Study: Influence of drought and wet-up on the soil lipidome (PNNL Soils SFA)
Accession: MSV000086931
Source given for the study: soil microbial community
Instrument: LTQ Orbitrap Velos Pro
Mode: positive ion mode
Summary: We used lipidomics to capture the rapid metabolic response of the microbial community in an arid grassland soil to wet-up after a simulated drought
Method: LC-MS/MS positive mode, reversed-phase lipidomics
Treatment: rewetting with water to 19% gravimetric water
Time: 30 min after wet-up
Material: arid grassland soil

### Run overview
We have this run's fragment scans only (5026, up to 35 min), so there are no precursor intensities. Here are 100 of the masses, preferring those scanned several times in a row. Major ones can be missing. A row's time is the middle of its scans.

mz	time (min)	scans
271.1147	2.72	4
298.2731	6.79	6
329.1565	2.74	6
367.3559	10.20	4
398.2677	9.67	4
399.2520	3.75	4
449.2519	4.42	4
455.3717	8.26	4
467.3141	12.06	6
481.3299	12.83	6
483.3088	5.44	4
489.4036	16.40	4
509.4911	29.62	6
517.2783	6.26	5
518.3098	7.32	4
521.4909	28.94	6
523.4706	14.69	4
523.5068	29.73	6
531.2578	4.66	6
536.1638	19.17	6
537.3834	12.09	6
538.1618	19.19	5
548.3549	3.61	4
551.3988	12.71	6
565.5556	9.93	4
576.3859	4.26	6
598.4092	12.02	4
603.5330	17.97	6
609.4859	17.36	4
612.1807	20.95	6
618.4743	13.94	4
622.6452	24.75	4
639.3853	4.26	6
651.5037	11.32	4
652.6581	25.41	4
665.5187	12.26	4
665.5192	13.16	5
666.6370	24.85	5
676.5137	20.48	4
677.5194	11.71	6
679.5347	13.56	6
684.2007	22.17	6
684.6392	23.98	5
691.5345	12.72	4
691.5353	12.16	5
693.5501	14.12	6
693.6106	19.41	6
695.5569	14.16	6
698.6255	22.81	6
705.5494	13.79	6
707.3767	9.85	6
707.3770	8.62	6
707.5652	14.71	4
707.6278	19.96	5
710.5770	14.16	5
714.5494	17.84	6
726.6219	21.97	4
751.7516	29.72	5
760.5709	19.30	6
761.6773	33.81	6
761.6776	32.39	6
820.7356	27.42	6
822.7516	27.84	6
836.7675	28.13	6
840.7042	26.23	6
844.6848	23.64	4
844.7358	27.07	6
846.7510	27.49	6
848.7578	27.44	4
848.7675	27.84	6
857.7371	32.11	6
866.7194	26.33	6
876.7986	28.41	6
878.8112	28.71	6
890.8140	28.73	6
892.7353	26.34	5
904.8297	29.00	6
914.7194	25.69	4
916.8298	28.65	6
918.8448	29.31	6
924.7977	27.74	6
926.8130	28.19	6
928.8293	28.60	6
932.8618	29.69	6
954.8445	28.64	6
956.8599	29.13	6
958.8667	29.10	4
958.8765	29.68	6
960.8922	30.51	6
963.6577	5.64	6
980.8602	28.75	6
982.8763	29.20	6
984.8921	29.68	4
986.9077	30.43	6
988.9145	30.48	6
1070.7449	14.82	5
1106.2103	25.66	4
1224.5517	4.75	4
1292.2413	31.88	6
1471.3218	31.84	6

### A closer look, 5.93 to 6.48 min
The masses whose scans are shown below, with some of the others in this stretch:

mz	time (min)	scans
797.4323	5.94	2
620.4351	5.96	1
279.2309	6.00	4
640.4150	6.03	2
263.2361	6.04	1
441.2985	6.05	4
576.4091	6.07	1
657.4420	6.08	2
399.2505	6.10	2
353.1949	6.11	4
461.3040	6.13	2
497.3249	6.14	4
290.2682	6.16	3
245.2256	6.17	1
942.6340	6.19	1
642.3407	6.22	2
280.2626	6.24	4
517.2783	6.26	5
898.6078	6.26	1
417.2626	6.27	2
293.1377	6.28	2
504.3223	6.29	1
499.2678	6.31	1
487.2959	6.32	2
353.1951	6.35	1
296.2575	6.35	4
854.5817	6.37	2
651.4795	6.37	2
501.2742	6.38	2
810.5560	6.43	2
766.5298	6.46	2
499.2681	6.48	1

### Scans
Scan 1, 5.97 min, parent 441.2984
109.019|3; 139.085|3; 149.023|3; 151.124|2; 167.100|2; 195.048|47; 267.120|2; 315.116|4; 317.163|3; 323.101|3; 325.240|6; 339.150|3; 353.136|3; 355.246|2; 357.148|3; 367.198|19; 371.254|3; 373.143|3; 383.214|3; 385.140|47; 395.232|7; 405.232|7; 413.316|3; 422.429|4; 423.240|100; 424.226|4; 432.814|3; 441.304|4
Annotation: The ion is C28H41O4+. This scan alone may not settle the call. Much of the strong signal is not assigned to this ion.

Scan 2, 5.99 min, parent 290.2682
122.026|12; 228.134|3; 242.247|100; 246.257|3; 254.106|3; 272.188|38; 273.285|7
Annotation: Ion formula probably C16H36NO3+.
Structure candidates for C16H32O3 [M+NH4]+, most likely first:
  16-hydroxypalmitic acid, O=C(O)CCCCCCCCCCCCCCCO, p=0.09
  hydroxyhexadecanoate, CCCCCCCCCCCCCCC(O)C(=O)O, p=0.05
  Hexadecanoic acid, 8-hydroxy-, (S)-, CCCCCCCCC(O)CCCCCCC(=O)O, p=0.03
  other, p=0.83
Assigned peaks:
  242.247 C15H32NO+ (CH4O2 lost)

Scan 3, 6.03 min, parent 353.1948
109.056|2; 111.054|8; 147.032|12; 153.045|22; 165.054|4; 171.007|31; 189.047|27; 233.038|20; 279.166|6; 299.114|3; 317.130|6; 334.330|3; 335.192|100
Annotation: The ion is C19H29O6+. This scan alone may not settle the call. Much of the strong signal is not assigned to this ion.

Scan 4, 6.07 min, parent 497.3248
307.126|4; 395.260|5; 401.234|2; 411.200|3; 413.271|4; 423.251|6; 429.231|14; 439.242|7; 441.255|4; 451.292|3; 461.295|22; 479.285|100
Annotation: The ion is C31H45O5+. This scan alone may not settle the call. Much of the strong signal is not assigned to this ion.

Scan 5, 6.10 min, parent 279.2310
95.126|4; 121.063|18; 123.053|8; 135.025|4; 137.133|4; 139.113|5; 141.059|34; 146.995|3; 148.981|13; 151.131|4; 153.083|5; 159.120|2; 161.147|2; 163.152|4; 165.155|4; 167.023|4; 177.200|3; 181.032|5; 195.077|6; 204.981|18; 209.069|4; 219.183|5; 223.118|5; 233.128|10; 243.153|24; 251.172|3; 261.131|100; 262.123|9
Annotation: The ion is C18H31O2+. This scan alone may not settle the call. Much of the strong signal is not assigned to this ion.

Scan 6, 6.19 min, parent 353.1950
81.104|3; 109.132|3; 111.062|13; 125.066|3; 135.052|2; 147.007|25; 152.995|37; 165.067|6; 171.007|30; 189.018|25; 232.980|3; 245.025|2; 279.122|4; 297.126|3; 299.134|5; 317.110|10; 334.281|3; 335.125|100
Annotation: The ion is C19H29O6+. This scan alone may not settle the call. Much of the strong signal is not assigned to this ion.

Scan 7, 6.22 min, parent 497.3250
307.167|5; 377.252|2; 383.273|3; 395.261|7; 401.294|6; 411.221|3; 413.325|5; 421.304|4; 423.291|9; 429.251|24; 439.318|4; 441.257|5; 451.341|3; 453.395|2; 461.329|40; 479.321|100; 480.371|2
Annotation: The ion is C31H45O5+. This scan alone may not settle the call.

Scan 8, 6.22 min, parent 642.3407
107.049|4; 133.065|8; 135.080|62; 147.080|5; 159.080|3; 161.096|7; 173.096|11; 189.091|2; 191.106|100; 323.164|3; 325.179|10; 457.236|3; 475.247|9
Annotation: Likely CC(C)(c1ccc(OCC(O)COc2ccc(C(C)(C)c3ccc(OCC4CO4)cc3)cc2)cc1)c1ccc(OCC2CO2)cc1 (C39H44O7, [M+NH4]+). Class: Benzene and substituted derivatives.
Structure candidates for C39H44O7 [M+NH4]+, most likely first:
  CC(C)(c1ccc(OCC(O)COc2ccc(C(C)(C)c3ccc(OCC4CO4)cc3)cc2)cc1)c1ccc(OCC2CO2)cc1, p=0.70
  other, p=0.30
Assigned peaks:
  133.065 C9H9O+
  135.080 C9H11O+
  147.080 C10H11O+
  161.096 C11H13O+
  173.096 C12H13O+
  191.106 C12H15O2+
  325.179 C21H25O3+
  475.247 C30H35O5+

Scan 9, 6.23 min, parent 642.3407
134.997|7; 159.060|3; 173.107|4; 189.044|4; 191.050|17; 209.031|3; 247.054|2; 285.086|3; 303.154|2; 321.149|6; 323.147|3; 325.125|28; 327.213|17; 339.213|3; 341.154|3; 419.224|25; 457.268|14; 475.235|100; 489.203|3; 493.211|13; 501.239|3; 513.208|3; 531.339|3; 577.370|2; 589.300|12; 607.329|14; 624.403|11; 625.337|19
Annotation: The ion is C39H48NO7+. Class: Benzene and substituted derivatives. This scan alone may not settle the call.
Assigned peaks:
  321.149 C21H21O3+
  419.224 C30H29NO+•
  475.235 C29H33NO5+•
  589.300 C35H43NO7+•
  607.329 C39H45NO5+•
  625.337 C39H47NO6+•

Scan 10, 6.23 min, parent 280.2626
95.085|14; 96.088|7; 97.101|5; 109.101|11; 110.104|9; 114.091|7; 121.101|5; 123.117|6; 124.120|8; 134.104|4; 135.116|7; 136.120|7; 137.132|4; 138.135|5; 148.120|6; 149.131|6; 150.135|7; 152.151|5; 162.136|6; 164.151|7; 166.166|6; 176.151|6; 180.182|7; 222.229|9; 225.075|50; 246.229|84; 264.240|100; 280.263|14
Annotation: The ion is C18H34NO+. This scan alone may not settle the call. Much of the strong signal is not assigned to this ion.

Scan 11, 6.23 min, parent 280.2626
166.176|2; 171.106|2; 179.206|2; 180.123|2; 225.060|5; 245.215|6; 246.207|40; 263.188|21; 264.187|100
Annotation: The ion is C18H34NO+. This scan alone may not settle the call. Much of the strong signal is not assigned to this ion.

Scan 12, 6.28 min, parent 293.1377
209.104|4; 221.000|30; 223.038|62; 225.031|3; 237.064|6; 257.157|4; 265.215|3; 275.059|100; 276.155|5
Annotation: The ion is C16H21O5+. This scan alone may not settle the call. Much of the strong signal is not assigned to this ion.

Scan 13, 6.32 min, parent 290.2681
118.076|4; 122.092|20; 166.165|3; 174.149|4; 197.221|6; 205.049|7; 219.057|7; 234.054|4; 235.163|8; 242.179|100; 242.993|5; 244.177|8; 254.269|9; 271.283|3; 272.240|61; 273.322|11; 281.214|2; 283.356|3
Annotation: The ion is C16H36NO3+. This scan alone may not settle the call. Much of the strong signal is not assigned to this ion.

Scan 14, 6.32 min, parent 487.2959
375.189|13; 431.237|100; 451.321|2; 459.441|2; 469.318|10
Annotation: The ion is C29H44O4P+. This scan alone may not settle the call.

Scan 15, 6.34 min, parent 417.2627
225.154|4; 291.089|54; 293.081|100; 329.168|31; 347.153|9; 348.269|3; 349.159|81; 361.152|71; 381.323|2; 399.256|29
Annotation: The ion is C25H37O5+. This scan alone may not settle the call. Much of the strong signal is not assigned to this ion.

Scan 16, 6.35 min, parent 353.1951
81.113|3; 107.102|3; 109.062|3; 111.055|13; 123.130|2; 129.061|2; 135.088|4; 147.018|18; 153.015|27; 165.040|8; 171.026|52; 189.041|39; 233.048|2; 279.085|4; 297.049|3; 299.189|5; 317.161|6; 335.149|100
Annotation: The ion is C19H29O6+. This scan alone may not settle the call. Much of the strong signal is not assigned to this ion.

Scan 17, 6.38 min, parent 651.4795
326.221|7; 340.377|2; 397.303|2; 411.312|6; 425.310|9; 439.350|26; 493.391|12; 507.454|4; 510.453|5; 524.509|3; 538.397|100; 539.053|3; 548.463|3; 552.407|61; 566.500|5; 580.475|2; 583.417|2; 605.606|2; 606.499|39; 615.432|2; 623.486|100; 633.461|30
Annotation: Likely formula C34H62N6O6 ([M+H]+, ion C34H63N6O6+). Class: Carboxylic acids and derivatives.
Structure candidates for C34H62N6O6 [M+H]+, most likely first:
  CCC(C)C1NC(=O)C(CC(C)C)NC(=O)C(C(C)C)NC(=O)C(CC(C)C)NC(=O)C(CC(C)C)NC(=O)C(C(C)C)NC1=O, p=0.14
  CCC(C)C1NC(=O)C(C(C)C)NC(=O)C(C(C)CC)NC(=O)C(C(C)CC)NC(=O)C(C(C)C)NC(=O)C(CC(C)C)NC1=O (in silico), p=0.09
  CCC(C)C1NC(=O)C(CC(C)C)NC(=O)C(C(C)C)NC(=O)C(C(C)C)NC(=O)C(CC(C)C)NC(=O)C(CC(C)C)NC1=O (in silico), p=0.03
  other, p=0.74
Assigned peaks:
  326.221 C20H28N3O+
  425.310 C22H41N4O4+
  510.453 C32H56N5+
  623.486 C33H63N6O5+ (CO lost)

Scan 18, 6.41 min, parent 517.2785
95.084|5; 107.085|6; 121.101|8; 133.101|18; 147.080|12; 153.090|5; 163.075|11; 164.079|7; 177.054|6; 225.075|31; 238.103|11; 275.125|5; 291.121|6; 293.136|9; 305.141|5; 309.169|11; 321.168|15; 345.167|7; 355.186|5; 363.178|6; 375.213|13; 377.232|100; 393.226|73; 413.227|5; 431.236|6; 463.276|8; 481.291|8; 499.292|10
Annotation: By mass alone: 133.101 C10H13+, 121.101 C9H13+, 107.085 C8H11+.

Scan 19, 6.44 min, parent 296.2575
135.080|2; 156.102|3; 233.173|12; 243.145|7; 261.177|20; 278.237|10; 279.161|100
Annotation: The ion is C18H34NO2+. This scan alone may not settle the call. Much of the strong signal is not assigned to this ion.

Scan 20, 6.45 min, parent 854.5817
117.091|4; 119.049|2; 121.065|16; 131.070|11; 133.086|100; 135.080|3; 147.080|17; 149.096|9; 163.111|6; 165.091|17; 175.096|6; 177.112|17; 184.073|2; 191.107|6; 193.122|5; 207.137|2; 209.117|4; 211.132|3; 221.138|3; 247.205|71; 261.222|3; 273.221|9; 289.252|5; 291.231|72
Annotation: Tentatively CCCCCCCCCc1ccc(OCCOCCOCCOCCOCCOCCOCCOCCOCCOCCOCCOCCOCCOCCO)cc1 or a related isomer (C43H80O15, [M+NH4]+). Class: Phenol ethers.
Structure candidates for C43H80O15 [M+NH4]+, most likely first:
  CCCCCCCCCc1ccc(OCCOCCOCCOCCOCCOCCOCCOCCOCCOCCOCCOCCOCCOCCO)cc1, p=0.23
  CCC(C)CCC(CC)c1ccc(OCCOCCOCCOCCOCCOCCOCCOCCOCCOCCOCCOCCOCCOCCO)cc1, p=0.04
  CCCCCCC(C)(C)c1ccc(OCCOCCOCCOCCOCCOCCOCCOCCOCCOCCOCCOCCOCCOCCO)cc1, p=0.03
  other, p=0.70
Assigned peaks:
  121.065 C8H9O+
  131.070 C6H11O3+
  133.086 C6H13O3+
  147.080 C10H11O+
  149.096 C10H13O+
  163.111 C11H15O+
  165.091 C10H13O2+
  175.096 C8H15O4+
  177.112 C8H17O4+
  191.107 C12H15O2+
  193.122 C12H17O2+
  209.117 C12H17O3+
  247.205 C17H27O+
  273.221 C19H29O+
  289.252 C20H33O+
  291.231 C19H31O2+

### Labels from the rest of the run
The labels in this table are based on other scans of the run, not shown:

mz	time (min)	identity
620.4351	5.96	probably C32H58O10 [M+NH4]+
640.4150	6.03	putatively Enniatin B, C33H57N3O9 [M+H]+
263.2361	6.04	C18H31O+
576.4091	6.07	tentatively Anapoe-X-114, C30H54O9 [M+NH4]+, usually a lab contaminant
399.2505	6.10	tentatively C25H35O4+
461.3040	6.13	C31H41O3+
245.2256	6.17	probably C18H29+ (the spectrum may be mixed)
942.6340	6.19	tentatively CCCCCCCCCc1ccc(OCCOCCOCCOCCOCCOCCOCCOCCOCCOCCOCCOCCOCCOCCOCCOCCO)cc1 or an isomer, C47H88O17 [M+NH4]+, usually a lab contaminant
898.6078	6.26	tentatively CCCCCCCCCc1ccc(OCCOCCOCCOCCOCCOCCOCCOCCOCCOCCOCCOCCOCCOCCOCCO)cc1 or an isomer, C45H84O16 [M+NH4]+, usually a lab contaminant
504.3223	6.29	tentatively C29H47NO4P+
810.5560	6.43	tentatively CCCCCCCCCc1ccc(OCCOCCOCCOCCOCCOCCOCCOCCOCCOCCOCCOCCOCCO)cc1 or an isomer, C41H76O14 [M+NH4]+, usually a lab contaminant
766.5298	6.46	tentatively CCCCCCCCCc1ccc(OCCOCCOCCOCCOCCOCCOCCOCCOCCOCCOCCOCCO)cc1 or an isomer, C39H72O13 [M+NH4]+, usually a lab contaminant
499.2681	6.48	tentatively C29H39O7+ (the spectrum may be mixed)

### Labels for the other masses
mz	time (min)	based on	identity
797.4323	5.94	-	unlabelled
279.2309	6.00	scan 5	probably C18H31O2+ (the spectrum may be mixed)
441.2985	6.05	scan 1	probably C28H41O4+ (the spectrum may be mixed)
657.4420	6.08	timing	probably [M+NH4]+ of the molecule that gives 640.4150 (putatively Enniatin B)
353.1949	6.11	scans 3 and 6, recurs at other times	probably C19H29O6+ (the spectrum may be mixed) (perhaps background, or a peak's tail)
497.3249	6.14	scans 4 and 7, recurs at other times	probably C31H45O5+ (the spectrum may be mixed) (perhaps background, or a peak's tail)
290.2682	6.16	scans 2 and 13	tentatively C16H36NO3+
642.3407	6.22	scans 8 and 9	likely CC(C)(c1ccc(OCC(O)COc2ccc(C(C)(C)c3ccc(OCC4CO4)cc3)cc2)cc1)c1ccc(OCC2CO2)cc1, C39H44O7 [M+NH4]+, usually a lab contaminant
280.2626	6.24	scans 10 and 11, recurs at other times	probably C18H34NO+ (the spectrum may be mixed) (perhaps background, or a peak's tail)
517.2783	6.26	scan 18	unlabelled
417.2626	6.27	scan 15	probably C25H37O5+ (the spectrum may be mixed)
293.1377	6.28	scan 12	probably C16H21O5+ (the spectrum may be mixed)
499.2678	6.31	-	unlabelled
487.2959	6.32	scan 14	probably C29H44O4P+
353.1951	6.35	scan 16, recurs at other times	probably C19H29O6+ (the spectrum may be mixed) (perhaps background, or a peak's tail)
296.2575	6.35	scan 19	probably C18H34NO2+ (the spectrum may be mixed)
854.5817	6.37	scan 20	tentatively CCCCCCCCCc1ccc(OCCOCCOCCOCCOCCOCCOCCOCCOCCOCCOCCOCCOCCOCCO)cc1 or an isomer, C43H80O15 [M+NH4]+, usually a lab contaminant
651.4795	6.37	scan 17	probably C34H62N6O6 [M+H]+
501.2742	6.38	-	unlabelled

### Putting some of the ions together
- At 6.03 min, 2 masses probably come from one molecule, putatively Enniatin B (C33H57N3O9): 640.4150 [M+H]+ and 657.4420 [M+NH4]+.